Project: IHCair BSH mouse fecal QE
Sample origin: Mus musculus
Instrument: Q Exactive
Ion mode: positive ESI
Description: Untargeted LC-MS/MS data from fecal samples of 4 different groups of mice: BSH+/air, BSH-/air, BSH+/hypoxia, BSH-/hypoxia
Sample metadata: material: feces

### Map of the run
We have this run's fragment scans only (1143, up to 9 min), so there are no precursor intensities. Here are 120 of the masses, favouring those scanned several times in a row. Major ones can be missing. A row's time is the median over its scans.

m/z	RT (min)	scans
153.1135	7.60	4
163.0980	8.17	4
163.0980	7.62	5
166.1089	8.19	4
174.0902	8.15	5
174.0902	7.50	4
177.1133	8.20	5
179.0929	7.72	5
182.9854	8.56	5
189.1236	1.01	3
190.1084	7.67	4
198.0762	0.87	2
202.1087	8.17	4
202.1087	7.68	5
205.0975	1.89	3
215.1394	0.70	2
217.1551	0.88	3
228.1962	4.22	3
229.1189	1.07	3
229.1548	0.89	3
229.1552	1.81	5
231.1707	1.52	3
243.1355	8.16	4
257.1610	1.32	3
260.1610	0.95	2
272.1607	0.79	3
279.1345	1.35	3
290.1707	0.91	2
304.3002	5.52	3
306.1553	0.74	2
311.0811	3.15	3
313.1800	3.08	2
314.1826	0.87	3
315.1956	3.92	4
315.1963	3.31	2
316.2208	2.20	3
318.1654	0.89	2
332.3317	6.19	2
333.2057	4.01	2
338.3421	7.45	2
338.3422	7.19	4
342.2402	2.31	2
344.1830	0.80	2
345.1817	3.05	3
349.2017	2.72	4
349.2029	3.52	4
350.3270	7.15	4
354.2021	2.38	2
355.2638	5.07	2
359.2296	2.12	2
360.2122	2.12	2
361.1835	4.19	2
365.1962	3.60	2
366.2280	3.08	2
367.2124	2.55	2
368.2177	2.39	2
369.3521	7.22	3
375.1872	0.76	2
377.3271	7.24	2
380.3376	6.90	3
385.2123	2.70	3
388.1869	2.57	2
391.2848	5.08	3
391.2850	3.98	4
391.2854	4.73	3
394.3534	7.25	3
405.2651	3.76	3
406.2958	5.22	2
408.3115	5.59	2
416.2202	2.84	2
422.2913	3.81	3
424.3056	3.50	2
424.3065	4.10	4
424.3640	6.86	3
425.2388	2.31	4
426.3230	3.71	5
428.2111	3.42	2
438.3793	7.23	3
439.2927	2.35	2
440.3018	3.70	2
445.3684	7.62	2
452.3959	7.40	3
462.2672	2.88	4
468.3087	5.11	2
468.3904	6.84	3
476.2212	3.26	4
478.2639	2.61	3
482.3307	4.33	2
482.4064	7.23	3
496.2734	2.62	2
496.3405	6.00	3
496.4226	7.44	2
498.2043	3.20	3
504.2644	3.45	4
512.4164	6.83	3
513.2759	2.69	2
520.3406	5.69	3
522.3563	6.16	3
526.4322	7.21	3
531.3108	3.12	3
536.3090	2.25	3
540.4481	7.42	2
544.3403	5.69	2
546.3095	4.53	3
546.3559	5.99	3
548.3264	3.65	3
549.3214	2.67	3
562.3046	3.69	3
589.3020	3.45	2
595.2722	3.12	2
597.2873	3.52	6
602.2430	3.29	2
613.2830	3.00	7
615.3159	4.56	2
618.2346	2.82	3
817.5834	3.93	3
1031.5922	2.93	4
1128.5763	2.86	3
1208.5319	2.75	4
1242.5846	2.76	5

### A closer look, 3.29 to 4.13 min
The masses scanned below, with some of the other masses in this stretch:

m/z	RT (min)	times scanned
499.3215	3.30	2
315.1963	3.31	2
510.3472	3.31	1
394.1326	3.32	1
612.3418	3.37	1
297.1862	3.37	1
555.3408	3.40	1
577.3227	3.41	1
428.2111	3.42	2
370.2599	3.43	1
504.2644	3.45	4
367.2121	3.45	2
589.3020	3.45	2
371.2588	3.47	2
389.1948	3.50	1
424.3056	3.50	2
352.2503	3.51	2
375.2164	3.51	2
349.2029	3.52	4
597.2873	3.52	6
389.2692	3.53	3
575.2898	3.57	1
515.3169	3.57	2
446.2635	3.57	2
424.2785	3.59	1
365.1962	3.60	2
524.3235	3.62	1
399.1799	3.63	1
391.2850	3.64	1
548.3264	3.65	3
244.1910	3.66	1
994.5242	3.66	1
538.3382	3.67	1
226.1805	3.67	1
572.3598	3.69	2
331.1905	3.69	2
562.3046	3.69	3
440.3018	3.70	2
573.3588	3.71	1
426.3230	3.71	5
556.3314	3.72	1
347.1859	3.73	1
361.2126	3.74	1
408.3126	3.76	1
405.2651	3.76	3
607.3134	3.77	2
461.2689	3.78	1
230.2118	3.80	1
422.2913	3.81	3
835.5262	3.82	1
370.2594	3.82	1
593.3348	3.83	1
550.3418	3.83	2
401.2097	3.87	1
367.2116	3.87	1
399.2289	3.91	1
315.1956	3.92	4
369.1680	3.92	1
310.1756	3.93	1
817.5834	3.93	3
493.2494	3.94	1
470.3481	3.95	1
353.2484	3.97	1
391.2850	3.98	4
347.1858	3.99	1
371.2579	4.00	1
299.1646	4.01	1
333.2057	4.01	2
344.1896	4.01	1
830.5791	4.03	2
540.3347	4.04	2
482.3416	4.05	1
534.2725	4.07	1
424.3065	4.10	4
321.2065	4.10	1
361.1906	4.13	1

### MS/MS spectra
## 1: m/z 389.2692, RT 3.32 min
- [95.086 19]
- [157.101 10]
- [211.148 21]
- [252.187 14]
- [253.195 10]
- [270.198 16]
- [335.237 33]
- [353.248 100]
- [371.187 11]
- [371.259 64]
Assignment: The ion is C24H37O4+. Estimated probability 1.00.
Peaks: 95.086 C7H11+; 157.101 C12H13+; 211.148 C16H19+; 252.187 C19H24+•; 253.195 C19H25+; 270.198 C19H26O+•; 335.237 C24H31O+ loss of 3 H2O; 353.248 C24H33O2+ loss of 2 H2O; 371.259 C24H35O3+ loss of H2O

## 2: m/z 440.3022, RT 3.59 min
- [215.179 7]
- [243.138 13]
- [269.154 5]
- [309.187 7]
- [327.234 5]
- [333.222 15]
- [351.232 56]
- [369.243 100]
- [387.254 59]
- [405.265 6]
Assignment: Ion C24H42NO6+, likely [M+NH4]+ of C24H38O6; structure open. Estimated probability 0.94. Class: Steroids and steroid derivatives.
Peaks: 327.234 C22H31O2+; 351.232 C24H31O2+; 369.243 C24H33O3+; 387.254 C24H35O4+ loss of 2 H2O + NH3; 405.265 C24H37O5+ loss of H2O + NH3
Ranked candidates for C24H38O6 [M+NH4]+: CC(CCC(=O)O)C1CCC2C3C(=O)C(O)C4CC(O)CCC4(C)C3CC(O)C12C, p=0.08; CC(CCC(=O)O)C1CCC2C3C(O)CC4CC(O)CCC4(C)C3C(O)C(=O)C12C, p=0.05; not listed, p=0.87

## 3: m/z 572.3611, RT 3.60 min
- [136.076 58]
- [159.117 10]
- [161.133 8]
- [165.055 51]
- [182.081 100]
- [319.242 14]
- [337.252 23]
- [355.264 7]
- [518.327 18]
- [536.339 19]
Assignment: [M+H]+, C33H49NO7, CC(CCC(=O)NC(Cc1ccc(O)cc1)C(=O)O)C1CCC2C3C(O)CC4CC(O)CCC4(C)C3CC(O)C12C, Tyr-CA [level 2] The isomer Tyr-aMCA (CC(CCC(=O)NC(Cc1ccc(O)cc1)C(=O)O)C1CCC2C3C(O)C(O)C4CC(O)CCC4(C)C3CCC12C) fits about as well.
Peaks: 136.076 C8H10NO+; 159.117 C12H15+; 161.133 C12H17+; 165.055 C9H9O3+; 182.081 C9H12NO3+; 319.242 C24H31+; 337.252 C24H33O+; 355.264 C24H35O2+; 518.327 C33H44NO4+ loss of 3 H2O; 536.339 C33H46NO5+ loss of 2 H2O

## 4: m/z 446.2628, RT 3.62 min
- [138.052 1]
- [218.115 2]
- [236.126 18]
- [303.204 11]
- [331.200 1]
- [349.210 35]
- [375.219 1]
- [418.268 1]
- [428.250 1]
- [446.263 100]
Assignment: Ion C22H37N3NaO5+, likely [M+Na]+ of C22H37N3O5; structure open. Estimated probability 0.93.
Peaks: 218.115 C11H17NNaO2+; 236.126 C11H19NNaO3+; 303.204 C16H28N2NaO2+; 331.200 C17H28N2NaO3+; 349.210 C17H30N2NaO4+ loss of C5H7NO; 446.263 C22H37N3NaO5+ precursor

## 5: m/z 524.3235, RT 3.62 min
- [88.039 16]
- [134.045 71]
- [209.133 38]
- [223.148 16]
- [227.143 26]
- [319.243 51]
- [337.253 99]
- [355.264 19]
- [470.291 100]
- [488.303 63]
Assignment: Ion C28H46NO8+, likely [M+H]+ of C28H45NO8; structure open. Estimated probability 0.95.
Peaks: 88.039 C3H6NO2+; 134.045 C4H8NO4+; 209.133 C16H17+; 223.148 C17H19+; 227.143 C16H19O+; 355.264 C24H35O2+; 470.291 C28H40NO5+ loss of 3 H2O; 488.303 C28H42NO6+ loss of 2 H2O

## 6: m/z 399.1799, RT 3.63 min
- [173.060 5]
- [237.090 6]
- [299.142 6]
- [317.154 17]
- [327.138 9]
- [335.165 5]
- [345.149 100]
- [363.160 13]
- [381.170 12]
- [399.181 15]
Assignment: The ion is C23H27O6+. Estimated probability 0.99.
Peaks: 173.060 C11H9O2+; 237.090 C16H13O2+; 317.154 C22H21O2+; 327.138 C23H19O2+; 335.165 C22H23O3+ loss of CH2O2 + H2O; 345.149 C23H21O3+ loss of 3 H2O; 363.160 C23H23O4+ loss of 2 H2O; 381.170 C23H25O5+ loss of H2O; 399.181 C23H27O6+ precursor

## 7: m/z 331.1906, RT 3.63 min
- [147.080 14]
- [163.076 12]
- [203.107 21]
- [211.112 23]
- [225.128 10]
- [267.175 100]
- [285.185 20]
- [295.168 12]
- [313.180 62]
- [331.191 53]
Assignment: The ion is C20H27O4+. Estimated probability 1.00.
Peaks: 147.080 C10H11O+; 163.076 C10H11O2+; 203.107 C13H15O2+; 211.112 C15H15O+; 225.128 C16H17O+; 267.175 C19H23O+ loss of CH2O2 + H2O; 285.185 C19H25O2+ loss of CH2O2; 313.180 C20H25O3+ loss of H2O; 331.191 C20H27O4+ precursor

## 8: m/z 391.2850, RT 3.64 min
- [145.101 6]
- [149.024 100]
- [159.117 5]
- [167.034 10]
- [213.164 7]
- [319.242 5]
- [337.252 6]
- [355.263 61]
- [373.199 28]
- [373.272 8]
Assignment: The ion is C24H39O4+. Estimated probability 1.00. Class: Steroids and steroid derivatives.
Peaks: 145.101 C11H13+; 149.024 C8H5O3+; 159.117 C12H15+; 167.034 C8H7O4+; 213.164 C16H21+; 319.242 C24H31+; 337.252 C24H33O+ loss of 3 H2O; 355.263 C24H35O2+ loss of 2 H2O

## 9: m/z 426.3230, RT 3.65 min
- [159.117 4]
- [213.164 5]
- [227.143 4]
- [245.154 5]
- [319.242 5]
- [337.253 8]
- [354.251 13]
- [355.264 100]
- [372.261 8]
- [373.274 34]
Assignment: Putatively cholic acid (C24H40O5, [M+NH4]+): CC(CCC(=O)O)C1CCC2C3C(O)CC4CC(O)CCC4(C)C3CC(O)C12C.
Peaks: 159.117 C12H15+; 213.164 C16H21+; 227.143 C16H19O+; 337.253 C24H33O+; 355.264 C24H35O2+; 373.274 C24H37O3+ loss of 2 H2O + NH3

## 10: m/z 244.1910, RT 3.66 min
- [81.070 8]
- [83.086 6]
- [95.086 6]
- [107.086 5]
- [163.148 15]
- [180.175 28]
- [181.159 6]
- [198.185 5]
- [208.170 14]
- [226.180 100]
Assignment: Ion C13H26NO3+, likely [M+H]+ of C13H25NO3; structure open. Estimated probability 0.99. Class: Fatty Acyls.
Peaks: 81.070 C6H9+; 83.086 C6H11+; 95.086 C7H11+; 107.086 C8H11+; 163.148 C12H19+; 180.175 C12H22N+ loss of CH2O2 + H2O; 181.159 C12H21O+ loss of CH5NO2; 198.185 C12H24NO+ loss of CH2O2; 208.170 C13H22NO+ loss of 2 H2O; 226.180 C13H24NO2+ loss of H2O
Ranked candidates for C13H25NO3 [M+H]+: 13-amino-13-oxotridecanoic acid, NC(=O)CCCCCCCCCCCC(=O)O (in silico), p=0.21; not listed, p=0.79

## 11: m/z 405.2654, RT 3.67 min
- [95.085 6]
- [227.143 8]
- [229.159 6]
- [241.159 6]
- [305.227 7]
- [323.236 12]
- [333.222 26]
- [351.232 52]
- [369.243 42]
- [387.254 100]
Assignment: Appears at about the same time as scan 2, and the two masses fit one molecule, C24H38O6, as [M+NH4]+ there and [M+H-H2O]+ here. That would make the ion C24H37O5+.
Peaks: 95.085 C7H11+; 227.143 C16H19O+; 229.159 C16H21O+; 241.159 C17H21O+; 305.227 C23H29+; 323.236 C23H31O+; 333.222 C24H29O+; 351.232 C24H31O2+ loss of 3 H2O; 369.243 C24H33O3+ loss of 2 H2O; 387.254 C24H35O4+ loss of H2O
Ranked candidates for C24H36O5 [M+H]+: 12alpha-hydroxy-3,7-diketocholanic acid, CC(CCC(=O)O)C1CCC2C3C(=O)CC4CC(=O)CCC4(C)C3CC(O)C12C, p=0.15; 3alpha,12alpha-Dihydroxy-6-oxo-5beta-chol-7-en-24-oic Acid, CC(CCC(=O)O)C1CCC2C3=CC(=O)C4CC(O)CCC4(C)C3CC(O)C21C, p=0.09; 6,7-diketolithocholic acid, CC(CCC(=O)O)C1CCC2C3C(=O)C(=O)C4CC(O)CCC4(C)C3CCC12C, p=0.04; 3alpha-Hydroxy-1,7-dioxo-5beta-cholan-24-oic Acid, CC(CCC(=O)O)C1CCC2C3C(=O)CC4CC(O)CC(=O)C4(C)C3CCC12C, p=0.04; 2beta,3beta-Dihydroxy-6-oxo-5alpha-chol-7-en-24-oic acid, CC(CCC(=O)O)C1CCC2C3=CC(=O)C4CC(O)C(O)CC4(C)C3CCC21C, p=0.03; not listed, p=0.65

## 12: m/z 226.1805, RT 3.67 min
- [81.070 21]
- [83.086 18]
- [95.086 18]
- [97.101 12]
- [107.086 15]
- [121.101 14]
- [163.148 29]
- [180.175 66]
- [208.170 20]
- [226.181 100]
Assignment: Elutes with scan 10, and the two masses fit one molecule, C13H25NO3, as [M+H]+ there and [M+H-H2O]+ here. The ion is then C13H24NO2+.
Peaks: 81.070 C6H9+; 83.086 C6H11+; 95.086 C7H11+; 97.101 C7H13+; 107.086 C8H11+; 121.101 C9H13+; 163.148 C12H19+ loss of CH5NO2; 180.175 C12H22N+ loss of CH2O2; 208.170 C13H22NO+ loss of H2O; 226.181 C13H24NO2+ precursor

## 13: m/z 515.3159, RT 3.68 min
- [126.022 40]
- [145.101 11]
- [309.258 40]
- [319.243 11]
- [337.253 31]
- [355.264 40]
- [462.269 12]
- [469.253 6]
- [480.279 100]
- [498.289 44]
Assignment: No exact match. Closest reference: a known compound, CC(CCC(=O)O)C1CCC2C3C(O)CC4CC(NCCS(=O)(=O)O)CCC4(C)C3CC(O)C12C ([M+NH4]+ 533.3255), shifted by -18.0106 (-H2O). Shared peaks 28, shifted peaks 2. That gives C26H47N2O6S+. Treat the relationship as a lead only.
Peaks: 126.022 C2H8NO3S+; 145.101 C11H13+; 309.258 C23H33+; 355.264 C24H35O2+; 462.269 C26H40NO4S+ loss of 2 H2O + NH3; 480.279 C26H42NO5S+ loss of H2O + NH3; 498.289 C26H44NO6S+ loss of NH3

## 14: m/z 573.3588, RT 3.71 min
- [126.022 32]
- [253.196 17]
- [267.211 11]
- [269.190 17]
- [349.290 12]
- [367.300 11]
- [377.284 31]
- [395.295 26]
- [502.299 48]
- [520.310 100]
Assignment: Ion C29H53N2O7S+, likely [M+NH4]+ of C29H49NO7S; structure open. Estimated probability 0.94. Class: Steroids and steroid derivatives.
Peaks: 126.022 C2H8NO3S+; 253.196 C19H25+; 267.211 C20H27+; 269.190 C19H25O+; 367.300 C26H39O+; 502.299 C29H44NO4S+; 520.310 C29H46NO5S+ loss of 2 H2O + NH3

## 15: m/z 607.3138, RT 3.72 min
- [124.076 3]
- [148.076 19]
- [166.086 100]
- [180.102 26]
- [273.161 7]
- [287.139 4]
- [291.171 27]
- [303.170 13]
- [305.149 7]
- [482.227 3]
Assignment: The ion is C33H43N4O7+. Estimated probability 0.97. Class: Tetrapyrroles and derivatives.
Peaks: 148.076 C9H10NO+; 166.086 C9H12NO2+; 180.102 C10H14NO2+; 273.161 C16H21N2O2+; 287.139 C16H19N2O3+; 291.171 C16H23N2O3+; 303.170 C17H23N2O3+; 305.149 C16H21N2O4+

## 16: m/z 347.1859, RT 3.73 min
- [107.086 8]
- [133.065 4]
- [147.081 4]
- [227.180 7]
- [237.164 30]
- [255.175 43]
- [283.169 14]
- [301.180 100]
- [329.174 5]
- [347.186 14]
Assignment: Ion C20H27O5+, likely [M+H]+ of C20H26O5; structure open. Estimated probability 0.93.
Peaks: 107.086 C8H11+; 227.180 C17H23+; 237.164 C18H21+; 255.175 C18H23O+ loss of C2H4O4; 283.169 C19H23O2+ loss of CH2O2 + H2O; 301.180 C19H25O3+ loss of CH2O2; 329.174 C20H25O4+ loss of H2O; 347.186 C20H27O5+ precursor

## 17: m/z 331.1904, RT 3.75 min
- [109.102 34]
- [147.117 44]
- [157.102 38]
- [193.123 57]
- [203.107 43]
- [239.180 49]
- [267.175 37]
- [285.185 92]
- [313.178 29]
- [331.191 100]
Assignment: The ion is C20H27O4+. Estimated probability 1.00.
Peaks: 109.102 C8H13+; 147.117 C11H15+; 157.102 C12H13+; 193.123 C12H17O2+; 203.107 C13H15O2+; 239.180 C18H23+ loss of C2H4O4; 267.175 C19H23O+ loss of CH2O2 + H2O; 285.185 C19H25O2+ loss of CH2O2; 331.191 C20H27O4+ precursor

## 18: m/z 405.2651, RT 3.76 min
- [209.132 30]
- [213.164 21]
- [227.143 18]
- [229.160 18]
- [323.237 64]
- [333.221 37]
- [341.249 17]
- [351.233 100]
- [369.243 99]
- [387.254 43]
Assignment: Comes out with scan 2, and together they fit one molecule, C24H38O6, as [M+NH4]+ there and [M+H-H2O]+ here. The ion is then C24H37O5+.
Peaks: 209.132 C16H17+; 213.164 C16H21+; 227.143 C16H19O+; 229.160 C16H21O+; 323.237 C23H31O+; 333.221 C24H29O+; 341.249 C23H33O2+ loss of CH2O2 + H2O; 351.233 C24H31O2+ loss of 3 H2O; 369.243 C24H33O3+ loss of 2 H2O; 387.254 C24H35O4+ loss of H2O

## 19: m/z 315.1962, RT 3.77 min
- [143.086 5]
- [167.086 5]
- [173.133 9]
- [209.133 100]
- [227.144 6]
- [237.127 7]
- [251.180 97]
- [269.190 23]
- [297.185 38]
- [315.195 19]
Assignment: The ion is C20H27O3+. Estimated probability 1.00.
Peaks: 143.086 C11H11+; 167.086 C13H11+; 173.133 C13H17+; 209.133 C16H17+; 227.144 C16H19O+ loss of C4H8O2; 237.127 C17H17O+; 251.180 C19H23+ loss of CH2O2 + H2O; 269.190 C19H25O+ loss of CH2O2; 297.185 C20H25O2+ loss of H2O; 315.195 C20H27O3+ precursor

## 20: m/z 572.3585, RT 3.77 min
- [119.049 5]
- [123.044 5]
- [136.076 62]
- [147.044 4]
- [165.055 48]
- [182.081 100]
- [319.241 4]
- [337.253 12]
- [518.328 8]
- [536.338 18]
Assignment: Ion C33H50NO7+, likely [M+H]+ of C33H49NO7; structure open. Estimated probability 1.00. Class: Steroids and steroid derivatives.
Peaks: 119.049 C8H7O+; 123.044 C7H7O2+; 136.076 C8H10NO+; 147.044 C9H7O2+; 165.055 C9H9O3+; 182.081 C9H12NO3+; 319.241 C24H31+; 337.253 C24H33O+; 518.328 C33H44NO4+ loss of 3 H2O; 536.338 C33H46NO5+ loss of 2 H2O

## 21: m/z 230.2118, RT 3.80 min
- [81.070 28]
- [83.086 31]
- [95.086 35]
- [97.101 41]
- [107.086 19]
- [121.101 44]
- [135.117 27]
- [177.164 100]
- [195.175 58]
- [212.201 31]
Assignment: The ion is C13H28NO2+. Estimated probability 0.99. Class: Fatty Acyls.
Peaks: 81.070 C6H9+; 83.086 C6H11+; 95.086 C7H11+; 97.101 C7H13+; 107.086 C8H11+; 121.101 C9H13+; 135.117 C10H15+; 177.164 C13H21+ loss of 2 H2O + NH3; 195.175 C13H23O+ loss of H2O + NH3; 212.201 C13H26NO+ loss of H2O

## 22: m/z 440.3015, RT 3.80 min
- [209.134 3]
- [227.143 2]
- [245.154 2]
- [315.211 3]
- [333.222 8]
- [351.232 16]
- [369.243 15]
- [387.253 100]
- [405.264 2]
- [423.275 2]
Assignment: Ion C24H42NO6+, likely [M+NH4]+ of C24H38O6; structure open. Estimated probability 0.97.
Peaks: 351.232 C24H31O2+; 369.243 C24H33O3+; 387.253 C24H35O4+ loss of 2 H2O + NH3
Ranked candidates for C24H38O6 [M+NH4]+: CC(CCC(=O)O)C1CCC2C3C(O)CC4CC(O)CCC4(C)C3C(=O)C(O)C12C, p=0.10; CC(CCC(=O)O)C1CCC2C3C(=O)C(O)C4CC(O)CCC4(C)C3CC(O)C12C, p=0.08; Monoketocholic acid, CC(CCC(=O)O)C1CCC2C3C(O)CC4CC(O)CC(=O)C4(C)C3CC(O)C12C, p=0.04; CC(CCC(=O)O)C1CCC2C3C(O)CC4CC(=O)C(O)CC4(C)C3CC(O)C12C, p=0.03; not listed, p=0.75

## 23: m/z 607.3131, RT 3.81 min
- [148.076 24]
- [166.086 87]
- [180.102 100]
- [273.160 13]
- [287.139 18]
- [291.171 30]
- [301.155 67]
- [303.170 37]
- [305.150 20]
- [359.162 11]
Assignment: Ion C33H43N4O7+, likely [M+H]+ of C33H42N4O7; structure open. Estimated probability 0.96. Class: Tetrapyrroles and derivatives.
Peaks: 148.076 C9H10NO+; 166.086 C9H12NO2+; 180.102 C10H14NO2+; 273.160 C16H21N2O2+; 287.139 C16H19N2O3+; 291.171 C16H23N2O3+; 301.155 C17H21N2O3+; 303.170 C17H23N2O3+; 305.150 C16H21N2O4+; 359.162 C19H23N2O5+

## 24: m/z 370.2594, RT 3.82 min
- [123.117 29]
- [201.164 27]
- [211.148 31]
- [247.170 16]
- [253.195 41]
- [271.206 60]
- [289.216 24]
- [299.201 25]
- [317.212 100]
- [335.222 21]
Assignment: Ion C20H36NO5+, likely [M+NH4]+ of C20H32O5; structure open. Estimated probability 0.98.
Peaks: 123.117 C9H15+; 201.164 C15H21+; 253.195 C19H25+; 271.206 C19H27O+; 289.216 C19H29O2+; 299.201 C20H27O2+; 317.212 C20H29O3+ loss of 2 H2O + NH3; 335.222 C20H31O4+ loss of H2O + NH3

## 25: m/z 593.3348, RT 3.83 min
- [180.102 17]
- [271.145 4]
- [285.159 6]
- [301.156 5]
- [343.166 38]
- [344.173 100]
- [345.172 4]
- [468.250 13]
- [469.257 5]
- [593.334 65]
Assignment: Tentatively Urobilinogen, CCC1=C(C)C(Cc2[nH]c(Cc3[nH]c(CC4NC(=O)C(C)=C4CC)c(C)c3CCC(=O)O)c(CCC(=O)O)c2C)NC1=O (C33H44N4O6, [M+H]+). Estimated probability 0.60. Class: Tetrapyrroles and derivatives.
Peaks: 180.102 C10H14NO2+; 285.159 C17H21N2O2+; 301.156 C17H21N2O3+; 343.166 C19H23N2O4+; 344.173 C19H24N2O4+•; 468.250 C26H34N3O5+; 593.334 C33H45N4O6+ precursor
Ranked candidates for C33H44N4O6 [M+H]+: Urobilinogen, CCC1=C(C)C(Cc2[nH]c(Cc3[nH]c(CC4NC(=O)C(C)=C4CC)c(C)c3CCC(=O)O)c(CCC(=O)O)c2C)NC1=O, p=0.60; CCC=C(C)C(Cc1[nH]c(C=C2N=C(CC3NC(=O)C(C)=C3CC)C(C)=C2CCC(=O)O)c(CCC(=O)O)c1C)NC=O, p=0.05; not listed, p=0.35

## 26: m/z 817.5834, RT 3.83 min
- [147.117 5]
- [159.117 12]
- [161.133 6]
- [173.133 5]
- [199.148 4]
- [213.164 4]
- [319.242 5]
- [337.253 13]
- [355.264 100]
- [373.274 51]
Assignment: The ion is C48H81O10+. Estimated probability 1.00. Class: Steroids and steroid derivatives.
Peaks: 147.117 C11H15+; 159.117 C12H15+; 161.133 C12H17+; 173.133 C13H17+; 319.242 C24H31+; 337.253 C24H33O+; 355.264 C24H35O2+; 373.274 C24H37O3+

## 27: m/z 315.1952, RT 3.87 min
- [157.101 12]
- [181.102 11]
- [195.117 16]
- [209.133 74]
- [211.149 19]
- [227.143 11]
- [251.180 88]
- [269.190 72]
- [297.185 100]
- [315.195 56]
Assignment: The ion is C20H27O3+. Estimated probability 1.00.
Peaks: 157.101 C12H13+; 181.102 C14H13+; 195.117 C15H15+; 209.133 C16H17+; 211.149 C16H19+; 227.143 C16H19O+ loss of C4H8O2; 251.180 C19H23+ loss of CH2O2 + H2O; 269.190 C19H25O+ loss of CH2O2; 297.185 C20H25O2+ loss of H2O; 315.195 C20H27O3+ precursor

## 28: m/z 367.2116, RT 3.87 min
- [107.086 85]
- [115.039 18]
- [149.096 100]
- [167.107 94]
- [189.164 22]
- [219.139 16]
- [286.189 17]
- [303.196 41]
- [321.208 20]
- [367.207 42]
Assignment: Best ion formula, uncertain: C20H31O6+. This ion alone may not settle the call. Estimated probability 0.87.
Peaks: 107.086 C8H11+; 115.039 C5H7O3+; 149.096 C10H13O+; 167.107 C10H15O2+; 189.164 C14H21+; 219.139 C14H19O2+; 303.196 C19H27O3+ loss of CH2O2 + H2O; 321.208 C19H29O4+ loss of CH2O2

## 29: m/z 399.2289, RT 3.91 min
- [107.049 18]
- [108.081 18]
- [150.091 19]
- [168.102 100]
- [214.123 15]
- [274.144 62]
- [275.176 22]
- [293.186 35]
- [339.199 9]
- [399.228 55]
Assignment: Ion C23H31N2O4+, likely [M+H]+ of C23H30N2O4; structure open. Estimated probability 0.81.
Peaks: 107.049 C7H7O+; 108.081 C7H10N+; 150.091 C9H12NO+; 168.102 C9H14NO2+; 214.123 C14H16NO+; 274.144 C16H20NO3+; 275.176 C16H23N2O2+; 293.186 C16H25N2O3+; 399.228 C23H31N2O4+ precursor

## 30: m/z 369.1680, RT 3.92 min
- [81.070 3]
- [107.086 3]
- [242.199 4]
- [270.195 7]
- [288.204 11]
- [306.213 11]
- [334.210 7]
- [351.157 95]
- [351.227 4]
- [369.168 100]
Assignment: Best ion formula, uncertain: C20H26NaO5+. Estimated probability 0.80.
Peaks: 351.157 C20H24NaO4+ loss of H2O; 369.168 C20H26NaO5+ precursor

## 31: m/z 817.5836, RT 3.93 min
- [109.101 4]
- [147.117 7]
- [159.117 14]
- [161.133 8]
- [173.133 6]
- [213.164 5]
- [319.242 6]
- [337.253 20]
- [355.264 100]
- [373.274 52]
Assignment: The ion is C48H81O10+. Estimated probability 1.00. Class: Steroids and steroid derivatives.
Peaks: 109.101 C8H13+; 147.117 C11H15+; 159.117 C12H15+; 161.133 C12H17+; 173.133 C13H17+; 213.164 C16H21+; 319.242 C24H31+; 337.253 C24H33O+; 355.264 C24H35O2+; 373.274 C24H37O3+

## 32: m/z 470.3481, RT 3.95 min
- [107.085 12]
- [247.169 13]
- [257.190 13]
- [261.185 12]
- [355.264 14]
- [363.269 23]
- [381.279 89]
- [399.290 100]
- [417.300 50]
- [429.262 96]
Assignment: Ion C26H48NO6+, likely [M+NH4]+ of C26H44O6; structure open. Estimated probability 0.96.
Peaks: 107.085 C8H11+; 247.169 C16H23O2+; 257.190 C18H25O+; 355.264 C24H35O2+; 381.279 C26H37O2+; 399.290 C26H39O3+; 417.300 C26H41O4+ loss of 2 H2O + NH3
Ranked candidates for C26H44O6 [M+NH4]+: CCC1C(O)C2C(CC(O)C3(C)C2CC(O)C3C(C)CCC(=O)O)C2(C)CCC(O)CC12, p=0.10; CCC1C(O)C2C(CC(O)C3(C)C(CCC(CO)C(=O)O)CCC23)C2(C)CCC(O)CC12, p=0.03; CCC1C(O)C2C(CC(O)C3(C)C(C(C)CC(O)C(=O)O)CCC23)C2(C)CCC(O)CC12, p=0.03; CC(O)C1C(O)C2C(CC(O)C3(C)C(C(C)CCC(=O)O)CCC23)C2(C)CCC(O)CC12 (in silico), p=0.03; not listed, p=0.81

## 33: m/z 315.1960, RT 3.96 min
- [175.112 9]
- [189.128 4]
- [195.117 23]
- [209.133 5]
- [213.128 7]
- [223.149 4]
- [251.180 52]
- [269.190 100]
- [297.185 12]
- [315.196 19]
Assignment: The ion is C20H27O3+. Estimated probability 1.00.
Peaks: 175.112 C12H15O+; 189.128 C13H17O+; 195.117 C15H15+; 209.133 C16H17+; 213.128 C15H17O+; 223.149 C17H19+ loss of C3H8O3; 251.180 C19H23+ loss of CH2O2 + H2O; 269.190 C19H25O+ loss of CH2O2; 297.185 C20H25O2+ loss of H2O; 315.196 C20H27O3+ precursor

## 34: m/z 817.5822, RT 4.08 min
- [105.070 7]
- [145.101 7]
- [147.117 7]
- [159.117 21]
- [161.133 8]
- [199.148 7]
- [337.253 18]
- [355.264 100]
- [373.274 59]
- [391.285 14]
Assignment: The ion is C48H81O10+. Estimated probability 1.00. Class: Steroids and steroid derivatives.
Peaks: 105.070 C8H9+; 145.101 C11H13+; 147.117 C11H15+; 159.117 C12H15+; 161.133 C12H17+; 199.148 C15H19+; 337.253 C24H33O+; 355.264 C24H35O2+; 373.274 C24H37O3+; 391.285 C24H39O4+

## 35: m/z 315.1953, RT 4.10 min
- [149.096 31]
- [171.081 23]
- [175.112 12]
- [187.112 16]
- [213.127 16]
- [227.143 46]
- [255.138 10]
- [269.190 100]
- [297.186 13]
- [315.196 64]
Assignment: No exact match. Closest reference: 9-hydroxy-1,4a-dimethyl-7-propan-2-yl-2,3,4,9,10,10a-hexahydrophenanthrene-1-carboxylic acid, CC(C)c1ccc2c(c1)C(O)CC1C(C)(C(=O)O)CCCC21C ([M+H-H2O]+ 299.2006), shifted by +15.9949 (+O). (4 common, 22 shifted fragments) That gives C20H27O3+. The scaffold is a hypothesis.
Peaks: 149.096 C10H13O+; 171.081 C12H11O+; 175.112 C12H15O+; 187.112 C13H15O+; 213.127 C15H17O+; 227.143 C16H19O+ loss of C4H8O2; 255.138 C17H19O2+ loss of C3H8O; 269.190 C19H25O+ loss of CH2O2; 297.186 C20H25O2+ loss of H2O; 315.196 C20H27O3+ precursor

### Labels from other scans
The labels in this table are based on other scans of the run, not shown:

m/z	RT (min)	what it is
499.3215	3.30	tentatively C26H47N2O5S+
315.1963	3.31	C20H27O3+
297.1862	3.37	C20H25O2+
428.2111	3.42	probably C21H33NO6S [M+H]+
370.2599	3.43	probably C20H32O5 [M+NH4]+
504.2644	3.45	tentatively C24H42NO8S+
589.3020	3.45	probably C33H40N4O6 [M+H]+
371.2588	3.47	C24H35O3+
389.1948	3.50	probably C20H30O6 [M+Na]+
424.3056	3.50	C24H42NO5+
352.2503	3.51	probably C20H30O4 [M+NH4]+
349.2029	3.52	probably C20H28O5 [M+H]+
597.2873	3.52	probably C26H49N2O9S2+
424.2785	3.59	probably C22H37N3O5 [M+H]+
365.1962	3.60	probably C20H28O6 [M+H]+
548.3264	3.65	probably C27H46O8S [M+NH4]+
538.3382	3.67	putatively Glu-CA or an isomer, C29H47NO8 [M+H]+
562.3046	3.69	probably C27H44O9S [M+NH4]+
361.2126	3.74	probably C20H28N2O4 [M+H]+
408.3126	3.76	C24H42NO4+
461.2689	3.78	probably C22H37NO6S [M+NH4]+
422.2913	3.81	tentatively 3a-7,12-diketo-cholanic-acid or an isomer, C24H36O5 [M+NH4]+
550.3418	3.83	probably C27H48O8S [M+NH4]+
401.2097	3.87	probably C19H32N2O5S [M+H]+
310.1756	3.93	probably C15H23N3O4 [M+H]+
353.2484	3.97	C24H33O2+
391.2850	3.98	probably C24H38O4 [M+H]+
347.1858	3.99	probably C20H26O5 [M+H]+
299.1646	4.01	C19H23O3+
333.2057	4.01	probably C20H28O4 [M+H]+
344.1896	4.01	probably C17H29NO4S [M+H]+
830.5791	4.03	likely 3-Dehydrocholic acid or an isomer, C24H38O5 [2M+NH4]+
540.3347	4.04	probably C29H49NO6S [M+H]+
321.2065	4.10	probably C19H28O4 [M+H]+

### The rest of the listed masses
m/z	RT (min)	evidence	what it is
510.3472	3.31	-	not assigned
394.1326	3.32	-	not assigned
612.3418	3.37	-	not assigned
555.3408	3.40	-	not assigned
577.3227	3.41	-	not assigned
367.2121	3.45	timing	probably [M+H]+ of the molecule that gives 389.1948 (C20H30O6)
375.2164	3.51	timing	probably [M+Na]+ of the molecule that gives 370.2599 (C20H32O5)
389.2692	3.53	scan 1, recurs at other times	C24H37O4+ (perhaps background, or a peak's tail)
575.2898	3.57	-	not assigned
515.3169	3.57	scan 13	C26H47N2O6S+
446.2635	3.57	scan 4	probably C22H37N3O5 [M+Na]+
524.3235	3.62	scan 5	probably C28H45NO8 [M+H]+
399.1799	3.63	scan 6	C23H27O6+
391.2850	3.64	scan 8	C24H39O4+
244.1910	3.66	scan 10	probably C13H25NO3 [M+H]+
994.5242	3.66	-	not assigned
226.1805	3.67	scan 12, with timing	probably [M+H-H2O]+ of the molecule that gives 244.1910 (C13H25NO3)
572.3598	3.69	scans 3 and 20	putatively Tyr-CA or an isomer, C33H49NO7 [M+H]+
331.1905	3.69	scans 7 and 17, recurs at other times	C20H27O4+ (perhaps background, or a peak's tail)
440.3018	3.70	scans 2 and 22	probably C24H38O6 [M+NH4]+
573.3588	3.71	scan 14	probably C29H49NO7S [M+NH4]+
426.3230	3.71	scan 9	putatively cholic acid, C24H40O5 [M+NH4]+
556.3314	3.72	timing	probably [M+H]+ of the molecule that gives 573.3588 (C29H49NO7S)
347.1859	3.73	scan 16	probably C20H26O5 [M+H]+
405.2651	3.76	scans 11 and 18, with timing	probably [M+H]+ of the molecule that gives 422.2913 (tentatively 3a-7,12-diketo-cholanic-acid or an isomer)
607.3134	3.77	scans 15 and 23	probably C33H42N4O7 [M+H]+
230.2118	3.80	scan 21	C13H28NO2+
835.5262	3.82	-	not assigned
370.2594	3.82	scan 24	probably C20H32O5 [M+NH4]+
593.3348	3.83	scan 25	tentatively Urobilinogen, C33H44N4O6 [M+H]+
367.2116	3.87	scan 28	tentatively C20H31O6+
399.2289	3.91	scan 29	probably C23H30N2O4 [M+H]+
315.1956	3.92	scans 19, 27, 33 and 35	C20H27O3+
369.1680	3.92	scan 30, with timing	probably [M+Na]+ of the molecule that gives 347.1858 (C20H26O5)
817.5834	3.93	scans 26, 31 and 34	C48H81O10+
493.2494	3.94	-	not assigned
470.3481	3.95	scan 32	probably C26H44O6 [M+NH4]+
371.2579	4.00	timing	probably [M+H-2H2O]+ of the molecule that gives 830.5791 (likely 3-Dehydrocholic acid or an isomer)
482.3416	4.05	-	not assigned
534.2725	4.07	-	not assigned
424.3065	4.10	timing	probably [M+NH4]+ of the molecule that gives 830.5791 (likely 3-Dehydrocholic acid or an isomer)
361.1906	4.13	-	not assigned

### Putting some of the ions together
- At 3.43 min, 2 masses probably come from one molecule, C20H32O5: 370.2599 [M+NH4]+ and 375.2164 [M+Na]+.
- At 3.50 min, 2 masses probably come from one molecule, C20H30O6: 389.1948 [M+Na]+ and 367.2121 [M+H]+.
- At 3.66 min, 2 masses probably come from one molecule, C13H25NO3: 244.1910 [M+H]+ and 226.1805 [M+H-H2O]+.
- At 3.71 min, 2 masses probably come from one molecule, C29H49NO7S: 573.3588 [M+NH4]+ and 556.3314 [M+H]+.
- At 3.81 min, 2 masses probably come from one molecule, tentatively 3a-7,12-diketo-cholanic-acid or an isomer (C24H36O5): 422.2913 [M+NH4]+ and 405.2651 [M+H]+.
- At 3.99 min, 2 masses probably come from one molecule, C20H26O5: 347.1858 [M+H]+ and 369.1680 [M+Na]+.
- At 4.03 min, 3 masses probably come from one molecule, likely 3-Dehydrocholic acid or an isomer (C24H38O5): 830.5791 [2M+NH4]+, 424.3065 [M+NH4]+ and 371.2579 [M+H-2H2O]+.